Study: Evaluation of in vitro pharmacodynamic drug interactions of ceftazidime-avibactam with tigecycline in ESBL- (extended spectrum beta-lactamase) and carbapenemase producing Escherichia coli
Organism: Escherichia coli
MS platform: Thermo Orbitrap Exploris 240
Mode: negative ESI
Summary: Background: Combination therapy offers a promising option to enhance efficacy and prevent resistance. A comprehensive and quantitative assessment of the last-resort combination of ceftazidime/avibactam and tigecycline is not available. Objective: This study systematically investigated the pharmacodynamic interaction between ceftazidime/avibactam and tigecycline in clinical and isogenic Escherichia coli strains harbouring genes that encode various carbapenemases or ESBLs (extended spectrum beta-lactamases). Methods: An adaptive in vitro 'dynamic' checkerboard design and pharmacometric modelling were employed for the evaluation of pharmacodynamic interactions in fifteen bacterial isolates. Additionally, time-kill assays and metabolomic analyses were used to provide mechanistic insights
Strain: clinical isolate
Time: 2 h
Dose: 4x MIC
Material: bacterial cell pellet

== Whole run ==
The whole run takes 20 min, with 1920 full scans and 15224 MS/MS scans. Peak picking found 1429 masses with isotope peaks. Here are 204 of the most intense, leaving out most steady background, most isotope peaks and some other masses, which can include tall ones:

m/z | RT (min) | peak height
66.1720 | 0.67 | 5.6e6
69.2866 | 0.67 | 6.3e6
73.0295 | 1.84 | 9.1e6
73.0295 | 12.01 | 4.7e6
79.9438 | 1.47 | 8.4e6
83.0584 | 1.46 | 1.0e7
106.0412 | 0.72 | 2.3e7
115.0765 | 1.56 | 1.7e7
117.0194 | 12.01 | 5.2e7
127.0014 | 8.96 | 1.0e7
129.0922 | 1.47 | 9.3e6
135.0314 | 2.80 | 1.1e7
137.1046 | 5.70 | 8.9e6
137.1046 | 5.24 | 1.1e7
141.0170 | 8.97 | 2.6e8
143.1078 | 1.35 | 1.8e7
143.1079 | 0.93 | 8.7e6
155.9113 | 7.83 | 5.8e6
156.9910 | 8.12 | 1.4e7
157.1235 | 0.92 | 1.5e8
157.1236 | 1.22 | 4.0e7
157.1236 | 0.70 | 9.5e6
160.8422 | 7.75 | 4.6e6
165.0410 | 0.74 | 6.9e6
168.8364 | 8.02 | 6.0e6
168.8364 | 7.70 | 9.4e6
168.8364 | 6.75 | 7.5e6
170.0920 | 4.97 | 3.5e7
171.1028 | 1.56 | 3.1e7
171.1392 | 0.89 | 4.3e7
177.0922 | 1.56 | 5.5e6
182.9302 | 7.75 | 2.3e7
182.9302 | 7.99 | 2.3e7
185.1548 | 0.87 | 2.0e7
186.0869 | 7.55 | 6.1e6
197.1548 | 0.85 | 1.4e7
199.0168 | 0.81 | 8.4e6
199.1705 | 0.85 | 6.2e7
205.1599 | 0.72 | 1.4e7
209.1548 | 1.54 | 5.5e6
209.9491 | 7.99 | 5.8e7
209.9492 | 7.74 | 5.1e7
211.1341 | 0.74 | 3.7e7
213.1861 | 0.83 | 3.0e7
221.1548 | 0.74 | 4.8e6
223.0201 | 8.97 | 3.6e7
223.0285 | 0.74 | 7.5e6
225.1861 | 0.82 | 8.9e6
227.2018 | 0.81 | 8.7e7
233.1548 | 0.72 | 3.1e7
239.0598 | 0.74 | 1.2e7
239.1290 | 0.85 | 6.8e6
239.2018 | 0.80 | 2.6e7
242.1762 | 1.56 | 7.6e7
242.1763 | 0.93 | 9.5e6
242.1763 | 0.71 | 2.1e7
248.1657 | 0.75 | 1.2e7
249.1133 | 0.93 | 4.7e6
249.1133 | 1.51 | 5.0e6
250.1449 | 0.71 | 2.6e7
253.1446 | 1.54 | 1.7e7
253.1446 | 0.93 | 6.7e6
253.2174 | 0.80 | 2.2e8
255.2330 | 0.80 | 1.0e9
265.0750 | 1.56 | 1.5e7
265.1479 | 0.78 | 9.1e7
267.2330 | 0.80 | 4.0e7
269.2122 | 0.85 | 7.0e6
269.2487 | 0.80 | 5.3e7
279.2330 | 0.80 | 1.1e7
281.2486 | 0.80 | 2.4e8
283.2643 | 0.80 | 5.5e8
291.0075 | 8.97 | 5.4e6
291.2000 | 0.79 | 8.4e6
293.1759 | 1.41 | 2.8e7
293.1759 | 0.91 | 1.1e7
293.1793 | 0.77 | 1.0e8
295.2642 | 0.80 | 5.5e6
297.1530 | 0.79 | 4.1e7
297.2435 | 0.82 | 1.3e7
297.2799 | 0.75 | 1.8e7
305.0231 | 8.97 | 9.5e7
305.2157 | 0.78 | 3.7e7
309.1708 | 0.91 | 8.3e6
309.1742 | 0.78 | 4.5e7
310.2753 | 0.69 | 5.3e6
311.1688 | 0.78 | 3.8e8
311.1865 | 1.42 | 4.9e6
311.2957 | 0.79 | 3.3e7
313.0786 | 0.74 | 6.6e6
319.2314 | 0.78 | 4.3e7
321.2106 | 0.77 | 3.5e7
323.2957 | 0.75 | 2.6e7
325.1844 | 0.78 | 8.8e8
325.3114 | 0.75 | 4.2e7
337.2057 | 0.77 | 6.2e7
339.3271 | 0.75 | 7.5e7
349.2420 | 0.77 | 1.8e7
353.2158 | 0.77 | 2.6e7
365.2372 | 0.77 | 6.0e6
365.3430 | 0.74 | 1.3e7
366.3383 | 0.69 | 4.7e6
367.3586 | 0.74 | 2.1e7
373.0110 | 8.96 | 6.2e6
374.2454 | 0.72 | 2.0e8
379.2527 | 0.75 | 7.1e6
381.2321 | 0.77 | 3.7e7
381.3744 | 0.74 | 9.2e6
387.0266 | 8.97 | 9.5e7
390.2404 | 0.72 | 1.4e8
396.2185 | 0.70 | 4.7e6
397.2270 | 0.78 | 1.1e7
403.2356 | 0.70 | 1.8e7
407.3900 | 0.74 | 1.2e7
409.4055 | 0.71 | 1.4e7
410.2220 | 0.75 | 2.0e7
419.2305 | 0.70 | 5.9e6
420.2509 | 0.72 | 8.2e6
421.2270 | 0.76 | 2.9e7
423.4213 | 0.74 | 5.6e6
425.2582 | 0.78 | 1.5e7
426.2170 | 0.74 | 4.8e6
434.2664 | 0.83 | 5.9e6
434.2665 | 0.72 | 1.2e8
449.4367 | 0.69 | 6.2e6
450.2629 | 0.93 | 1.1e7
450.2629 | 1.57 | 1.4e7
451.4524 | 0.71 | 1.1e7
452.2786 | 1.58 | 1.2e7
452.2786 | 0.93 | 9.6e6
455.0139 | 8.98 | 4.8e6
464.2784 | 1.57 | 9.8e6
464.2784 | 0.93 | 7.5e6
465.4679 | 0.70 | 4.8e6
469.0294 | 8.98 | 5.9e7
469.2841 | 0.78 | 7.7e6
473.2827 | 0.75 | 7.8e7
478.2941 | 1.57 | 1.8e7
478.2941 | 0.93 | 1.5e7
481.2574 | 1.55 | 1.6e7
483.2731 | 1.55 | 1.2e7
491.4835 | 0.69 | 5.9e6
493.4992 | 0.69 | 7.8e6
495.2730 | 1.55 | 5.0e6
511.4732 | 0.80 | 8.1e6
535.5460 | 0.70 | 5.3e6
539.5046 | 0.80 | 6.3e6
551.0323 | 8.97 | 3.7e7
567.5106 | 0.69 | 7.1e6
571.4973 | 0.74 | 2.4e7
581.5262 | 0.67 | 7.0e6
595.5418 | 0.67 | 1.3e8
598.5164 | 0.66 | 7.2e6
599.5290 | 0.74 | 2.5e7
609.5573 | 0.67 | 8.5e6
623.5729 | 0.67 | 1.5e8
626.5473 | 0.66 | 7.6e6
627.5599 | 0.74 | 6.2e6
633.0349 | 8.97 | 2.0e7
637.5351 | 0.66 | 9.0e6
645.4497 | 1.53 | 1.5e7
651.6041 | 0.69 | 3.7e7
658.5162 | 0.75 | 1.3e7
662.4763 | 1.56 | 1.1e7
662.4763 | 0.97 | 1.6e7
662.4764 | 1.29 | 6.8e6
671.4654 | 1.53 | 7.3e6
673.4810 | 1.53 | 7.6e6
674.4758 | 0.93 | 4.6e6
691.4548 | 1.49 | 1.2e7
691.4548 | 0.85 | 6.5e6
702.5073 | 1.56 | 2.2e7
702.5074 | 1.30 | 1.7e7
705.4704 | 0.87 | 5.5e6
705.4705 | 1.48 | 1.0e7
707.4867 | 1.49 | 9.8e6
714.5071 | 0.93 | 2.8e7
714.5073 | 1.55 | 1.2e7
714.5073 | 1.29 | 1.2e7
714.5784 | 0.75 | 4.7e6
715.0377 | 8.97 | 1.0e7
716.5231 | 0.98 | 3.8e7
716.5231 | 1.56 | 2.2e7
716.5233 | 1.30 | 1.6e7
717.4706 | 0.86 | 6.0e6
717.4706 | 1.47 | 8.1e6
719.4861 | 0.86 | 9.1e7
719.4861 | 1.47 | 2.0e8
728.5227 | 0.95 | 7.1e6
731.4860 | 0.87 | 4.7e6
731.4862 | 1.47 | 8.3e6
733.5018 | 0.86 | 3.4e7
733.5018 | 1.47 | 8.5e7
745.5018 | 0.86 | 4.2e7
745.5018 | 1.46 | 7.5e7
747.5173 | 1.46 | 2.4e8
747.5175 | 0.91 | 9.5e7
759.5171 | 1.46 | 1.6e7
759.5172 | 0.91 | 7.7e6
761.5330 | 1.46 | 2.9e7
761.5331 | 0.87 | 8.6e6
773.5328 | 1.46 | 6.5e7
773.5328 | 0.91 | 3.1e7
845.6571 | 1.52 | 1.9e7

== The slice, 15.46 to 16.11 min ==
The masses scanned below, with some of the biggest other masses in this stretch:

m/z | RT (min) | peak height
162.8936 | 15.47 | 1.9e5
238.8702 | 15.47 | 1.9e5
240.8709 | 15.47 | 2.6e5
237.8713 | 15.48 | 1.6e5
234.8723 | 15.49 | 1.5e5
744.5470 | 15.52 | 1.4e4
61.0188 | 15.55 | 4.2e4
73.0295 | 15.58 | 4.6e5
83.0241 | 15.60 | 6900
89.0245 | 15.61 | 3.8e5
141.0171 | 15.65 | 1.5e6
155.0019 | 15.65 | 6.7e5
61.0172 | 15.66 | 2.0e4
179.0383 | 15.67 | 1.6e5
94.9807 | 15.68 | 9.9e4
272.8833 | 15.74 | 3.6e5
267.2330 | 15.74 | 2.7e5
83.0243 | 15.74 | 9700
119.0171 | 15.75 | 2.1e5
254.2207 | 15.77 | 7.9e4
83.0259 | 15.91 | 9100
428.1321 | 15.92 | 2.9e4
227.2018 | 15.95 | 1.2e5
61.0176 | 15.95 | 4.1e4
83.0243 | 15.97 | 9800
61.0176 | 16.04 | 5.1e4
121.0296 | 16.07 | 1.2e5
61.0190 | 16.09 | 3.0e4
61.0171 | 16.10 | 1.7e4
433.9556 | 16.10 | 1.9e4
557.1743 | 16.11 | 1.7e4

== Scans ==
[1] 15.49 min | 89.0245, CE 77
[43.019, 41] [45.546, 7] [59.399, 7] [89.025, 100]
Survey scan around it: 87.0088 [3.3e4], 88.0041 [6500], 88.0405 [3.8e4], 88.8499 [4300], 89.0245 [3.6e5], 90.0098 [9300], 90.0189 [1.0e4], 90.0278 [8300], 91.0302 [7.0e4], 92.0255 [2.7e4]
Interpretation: Composition C3H5O3-; not identified further. A better scan would help confirm this.
Peaks: 43.019: C2H3O-; 89.025: precursor

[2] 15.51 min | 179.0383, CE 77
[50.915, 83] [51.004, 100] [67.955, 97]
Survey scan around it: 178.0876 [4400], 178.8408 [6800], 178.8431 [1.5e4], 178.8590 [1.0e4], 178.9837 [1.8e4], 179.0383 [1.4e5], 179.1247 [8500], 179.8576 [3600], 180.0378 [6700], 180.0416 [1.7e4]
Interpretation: Ion formula probably C6H11O4S-. Another ion of the same compound would help confirm this.

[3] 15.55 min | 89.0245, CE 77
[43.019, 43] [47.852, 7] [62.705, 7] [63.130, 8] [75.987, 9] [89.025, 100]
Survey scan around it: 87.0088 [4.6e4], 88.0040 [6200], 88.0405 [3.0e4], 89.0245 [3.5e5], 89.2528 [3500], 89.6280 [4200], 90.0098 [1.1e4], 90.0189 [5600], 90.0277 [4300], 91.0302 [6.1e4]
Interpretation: Composition C3H5O3-; not identified further. A better scan would help confirm this.
Peaks: 43.019: C2H3O-; 89.025: precursor

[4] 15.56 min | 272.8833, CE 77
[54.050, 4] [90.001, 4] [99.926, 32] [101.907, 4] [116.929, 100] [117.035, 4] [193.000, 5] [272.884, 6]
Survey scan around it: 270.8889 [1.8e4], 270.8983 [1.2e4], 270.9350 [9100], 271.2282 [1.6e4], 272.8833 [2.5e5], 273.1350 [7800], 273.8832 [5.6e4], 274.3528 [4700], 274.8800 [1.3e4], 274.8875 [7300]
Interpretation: Reads as inorganic or metal-containing ion.

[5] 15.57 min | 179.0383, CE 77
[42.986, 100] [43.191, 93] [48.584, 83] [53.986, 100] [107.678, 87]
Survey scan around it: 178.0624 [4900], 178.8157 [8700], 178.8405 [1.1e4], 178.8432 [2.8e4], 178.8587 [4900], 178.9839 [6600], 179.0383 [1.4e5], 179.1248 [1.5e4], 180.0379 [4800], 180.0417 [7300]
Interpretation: Ion formula probably C6H11O4S-. Another ion of the same compound would help confirm this. Much of the strong signal is not assigned to this ion.

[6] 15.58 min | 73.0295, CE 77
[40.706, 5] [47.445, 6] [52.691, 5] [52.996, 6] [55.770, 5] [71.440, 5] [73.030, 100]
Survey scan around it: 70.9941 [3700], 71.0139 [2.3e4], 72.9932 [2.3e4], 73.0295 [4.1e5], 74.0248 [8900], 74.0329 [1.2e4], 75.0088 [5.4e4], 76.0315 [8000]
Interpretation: Ion formula probably C3H5O2-. A better scan would help confirm this.

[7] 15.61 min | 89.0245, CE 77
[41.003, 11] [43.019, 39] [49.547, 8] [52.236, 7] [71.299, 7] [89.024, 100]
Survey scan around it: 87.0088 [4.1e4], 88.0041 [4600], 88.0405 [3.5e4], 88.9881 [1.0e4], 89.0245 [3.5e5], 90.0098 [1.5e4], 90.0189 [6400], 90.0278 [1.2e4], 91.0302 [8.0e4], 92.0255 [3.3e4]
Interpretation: Composition C3H5O3-; not identified further.
Peaks: 41.003: C2HO-; 43.019: C2H3O-; 89.024: precursor

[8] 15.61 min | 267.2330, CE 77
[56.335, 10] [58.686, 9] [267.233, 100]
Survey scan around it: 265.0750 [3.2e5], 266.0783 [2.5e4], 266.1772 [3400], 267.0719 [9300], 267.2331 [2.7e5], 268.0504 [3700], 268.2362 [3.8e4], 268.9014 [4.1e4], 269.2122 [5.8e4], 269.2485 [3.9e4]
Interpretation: Ion formula probably C17H31O2-. A better scan would help confirm this.

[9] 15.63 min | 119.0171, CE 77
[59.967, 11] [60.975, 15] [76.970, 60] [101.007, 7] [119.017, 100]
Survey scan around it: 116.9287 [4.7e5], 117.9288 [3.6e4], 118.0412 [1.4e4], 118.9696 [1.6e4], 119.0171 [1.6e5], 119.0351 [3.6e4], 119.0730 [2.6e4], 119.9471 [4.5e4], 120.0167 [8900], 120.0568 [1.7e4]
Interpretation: Ion formula probably C4H7O2S-. Class: Sulfonyls.
Peaks: 60.975: CHOS-; 76.970: CHO2S-; 101.007: C4H5OS-; 119.017: precursor

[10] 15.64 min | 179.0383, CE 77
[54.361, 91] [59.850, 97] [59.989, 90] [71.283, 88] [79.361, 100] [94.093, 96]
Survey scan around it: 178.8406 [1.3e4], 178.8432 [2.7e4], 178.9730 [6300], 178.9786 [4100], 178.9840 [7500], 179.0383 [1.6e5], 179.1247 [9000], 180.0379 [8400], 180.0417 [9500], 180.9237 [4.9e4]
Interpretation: Ion formula probably C6H11O4S-. Another ion of the same compound would help confirm this. Much of the strong signal is not assigned to this ion.

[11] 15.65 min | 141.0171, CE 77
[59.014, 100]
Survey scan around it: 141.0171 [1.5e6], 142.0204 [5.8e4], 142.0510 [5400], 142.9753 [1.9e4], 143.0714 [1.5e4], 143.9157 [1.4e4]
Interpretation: Ion formula probably C4H6NaO4-. Another ion of the same compound would help confirm this.
Peaks: 59.014: C2H3O2-

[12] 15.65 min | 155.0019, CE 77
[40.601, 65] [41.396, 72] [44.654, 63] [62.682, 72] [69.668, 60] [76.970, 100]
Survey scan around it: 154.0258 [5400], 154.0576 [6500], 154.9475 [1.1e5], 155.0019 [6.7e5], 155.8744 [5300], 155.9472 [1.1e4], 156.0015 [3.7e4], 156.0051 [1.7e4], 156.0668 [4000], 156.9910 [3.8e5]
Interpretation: Ion formula probably C3H7O5S-. A better scan would help confirm this.

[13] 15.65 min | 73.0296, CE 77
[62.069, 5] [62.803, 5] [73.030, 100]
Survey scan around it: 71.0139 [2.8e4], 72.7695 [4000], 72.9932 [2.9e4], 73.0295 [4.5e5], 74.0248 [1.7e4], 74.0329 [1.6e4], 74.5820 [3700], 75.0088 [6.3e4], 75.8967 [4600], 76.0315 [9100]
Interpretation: Composition C3H5O2-; not identified further. A better scan would help confirm this.

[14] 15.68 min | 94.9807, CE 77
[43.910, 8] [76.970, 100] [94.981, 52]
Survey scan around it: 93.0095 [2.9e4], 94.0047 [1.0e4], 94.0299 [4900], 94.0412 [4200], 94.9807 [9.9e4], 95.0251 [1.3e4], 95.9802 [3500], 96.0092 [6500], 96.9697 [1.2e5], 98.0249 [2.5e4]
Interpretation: Ion CH3O3S-, likely [M-H]- of CH4O3S; structure open. A better scan would help confirm this.
Chance of each structure for CH4O3S [M-H]-: Methanesulfonic acid, CS(=O)(=O)O (29%); C=S(=O)(O)O (4%); hydroxymethanesulfinic acid, O=S(O)CO (3%); none of these (64%)
Peaks: 76.970: CHO2S-; 94.981: precursor

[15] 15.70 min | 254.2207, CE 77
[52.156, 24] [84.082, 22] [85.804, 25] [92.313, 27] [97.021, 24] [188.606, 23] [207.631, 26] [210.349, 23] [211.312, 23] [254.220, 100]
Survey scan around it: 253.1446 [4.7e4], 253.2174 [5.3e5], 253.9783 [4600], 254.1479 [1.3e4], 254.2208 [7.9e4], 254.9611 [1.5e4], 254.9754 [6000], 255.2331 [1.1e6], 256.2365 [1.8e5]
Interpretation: Ion formula probably C16H29O2-. What was isolated is the M+1 isotope of that ion.

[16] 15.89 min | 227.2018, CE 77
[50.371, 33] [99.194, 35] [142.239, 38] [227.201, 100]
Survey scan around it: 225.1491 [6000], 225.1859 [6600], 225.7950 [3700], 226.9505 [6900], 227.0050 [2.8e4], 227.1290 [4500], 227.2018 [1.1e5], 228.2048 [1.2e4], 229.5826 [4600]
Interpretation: Composition C14H27O2-; not identified further. A better scan would help confirm this. Much of the strong signal is not assigned to this ion.

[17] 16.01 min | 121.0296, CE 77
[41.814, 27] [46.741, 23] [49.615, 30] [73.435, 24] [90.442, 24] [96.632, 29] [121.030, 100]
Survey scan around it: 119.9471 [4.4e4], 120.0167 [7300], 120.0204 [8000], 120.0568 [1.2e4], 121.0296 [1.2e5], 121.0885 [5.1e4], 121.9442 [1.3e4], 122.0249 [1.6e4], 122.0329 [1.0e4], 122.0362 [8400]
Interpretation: Ion formula probably C7H5O2-. A better scan would help confirm this.

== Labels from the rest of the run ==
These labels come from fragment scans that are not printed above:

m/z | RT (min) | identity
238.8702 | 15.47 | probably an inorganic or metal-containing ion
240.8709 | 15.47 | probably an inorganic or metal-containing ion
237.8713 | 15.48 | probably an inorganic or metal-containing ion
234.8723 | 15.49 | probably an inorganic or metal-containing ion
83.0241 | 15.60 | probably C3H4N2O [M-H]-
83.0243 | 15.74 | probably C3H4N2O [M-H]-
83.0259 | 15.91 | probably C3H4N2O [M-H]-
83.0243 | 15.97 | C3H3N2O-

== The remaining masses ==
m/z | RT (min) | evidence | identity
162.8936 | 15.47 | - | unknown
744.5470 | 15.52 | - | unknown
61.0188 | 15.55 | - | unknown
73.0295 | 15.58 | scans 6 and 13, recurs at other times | tentatively C3H5O2- (perhaps background, or a peak's tail)
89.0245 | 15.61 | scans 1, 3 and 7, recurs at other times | probably C3H5O3- (perhaps background, or a peak's tail)
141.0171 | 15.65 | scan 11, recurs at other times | tentatively C4H6NaO4- (perhaps background, or a peak's tail)
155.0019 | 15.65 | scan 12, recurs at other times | tentatively C3H7O5S- (perhaps background, or a peak's tail)
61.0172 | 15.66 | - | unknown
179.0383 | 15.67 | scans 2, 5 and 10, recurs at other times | tentatively C6H11O4S- (perhaps background, or a peak's tail)
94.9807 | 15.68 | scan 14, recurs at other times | probably CH4O3S [M-H]- (perhaps background, or a peak's tail)
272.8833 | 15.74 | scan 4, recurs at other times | probably an inorganic or metal-containing ion (perhaps background, or a peak's tail)
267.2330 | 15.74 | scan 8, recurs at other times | tentatively C17H31O2- (perhaps background, or a peak's tail)
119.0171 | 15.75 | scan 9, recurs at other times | tentatively C4H7O2S- (perhaps background, or a peak's tail)
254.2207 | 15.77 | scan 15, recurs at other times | perhaps an isotope peak of C16H29O2- (perhaps background, or a peak's tail)
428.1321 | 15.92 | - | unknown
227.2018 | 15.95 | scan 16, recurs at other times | probably C14H27O2- (the spectrum may be mixed) (perhaps background, or a peak's tail)
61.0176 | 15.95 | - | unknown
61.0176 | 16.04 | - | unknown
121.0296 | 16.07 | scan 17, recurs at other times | tentatively C7H5O2- (perhaps background, or a peak's tail)
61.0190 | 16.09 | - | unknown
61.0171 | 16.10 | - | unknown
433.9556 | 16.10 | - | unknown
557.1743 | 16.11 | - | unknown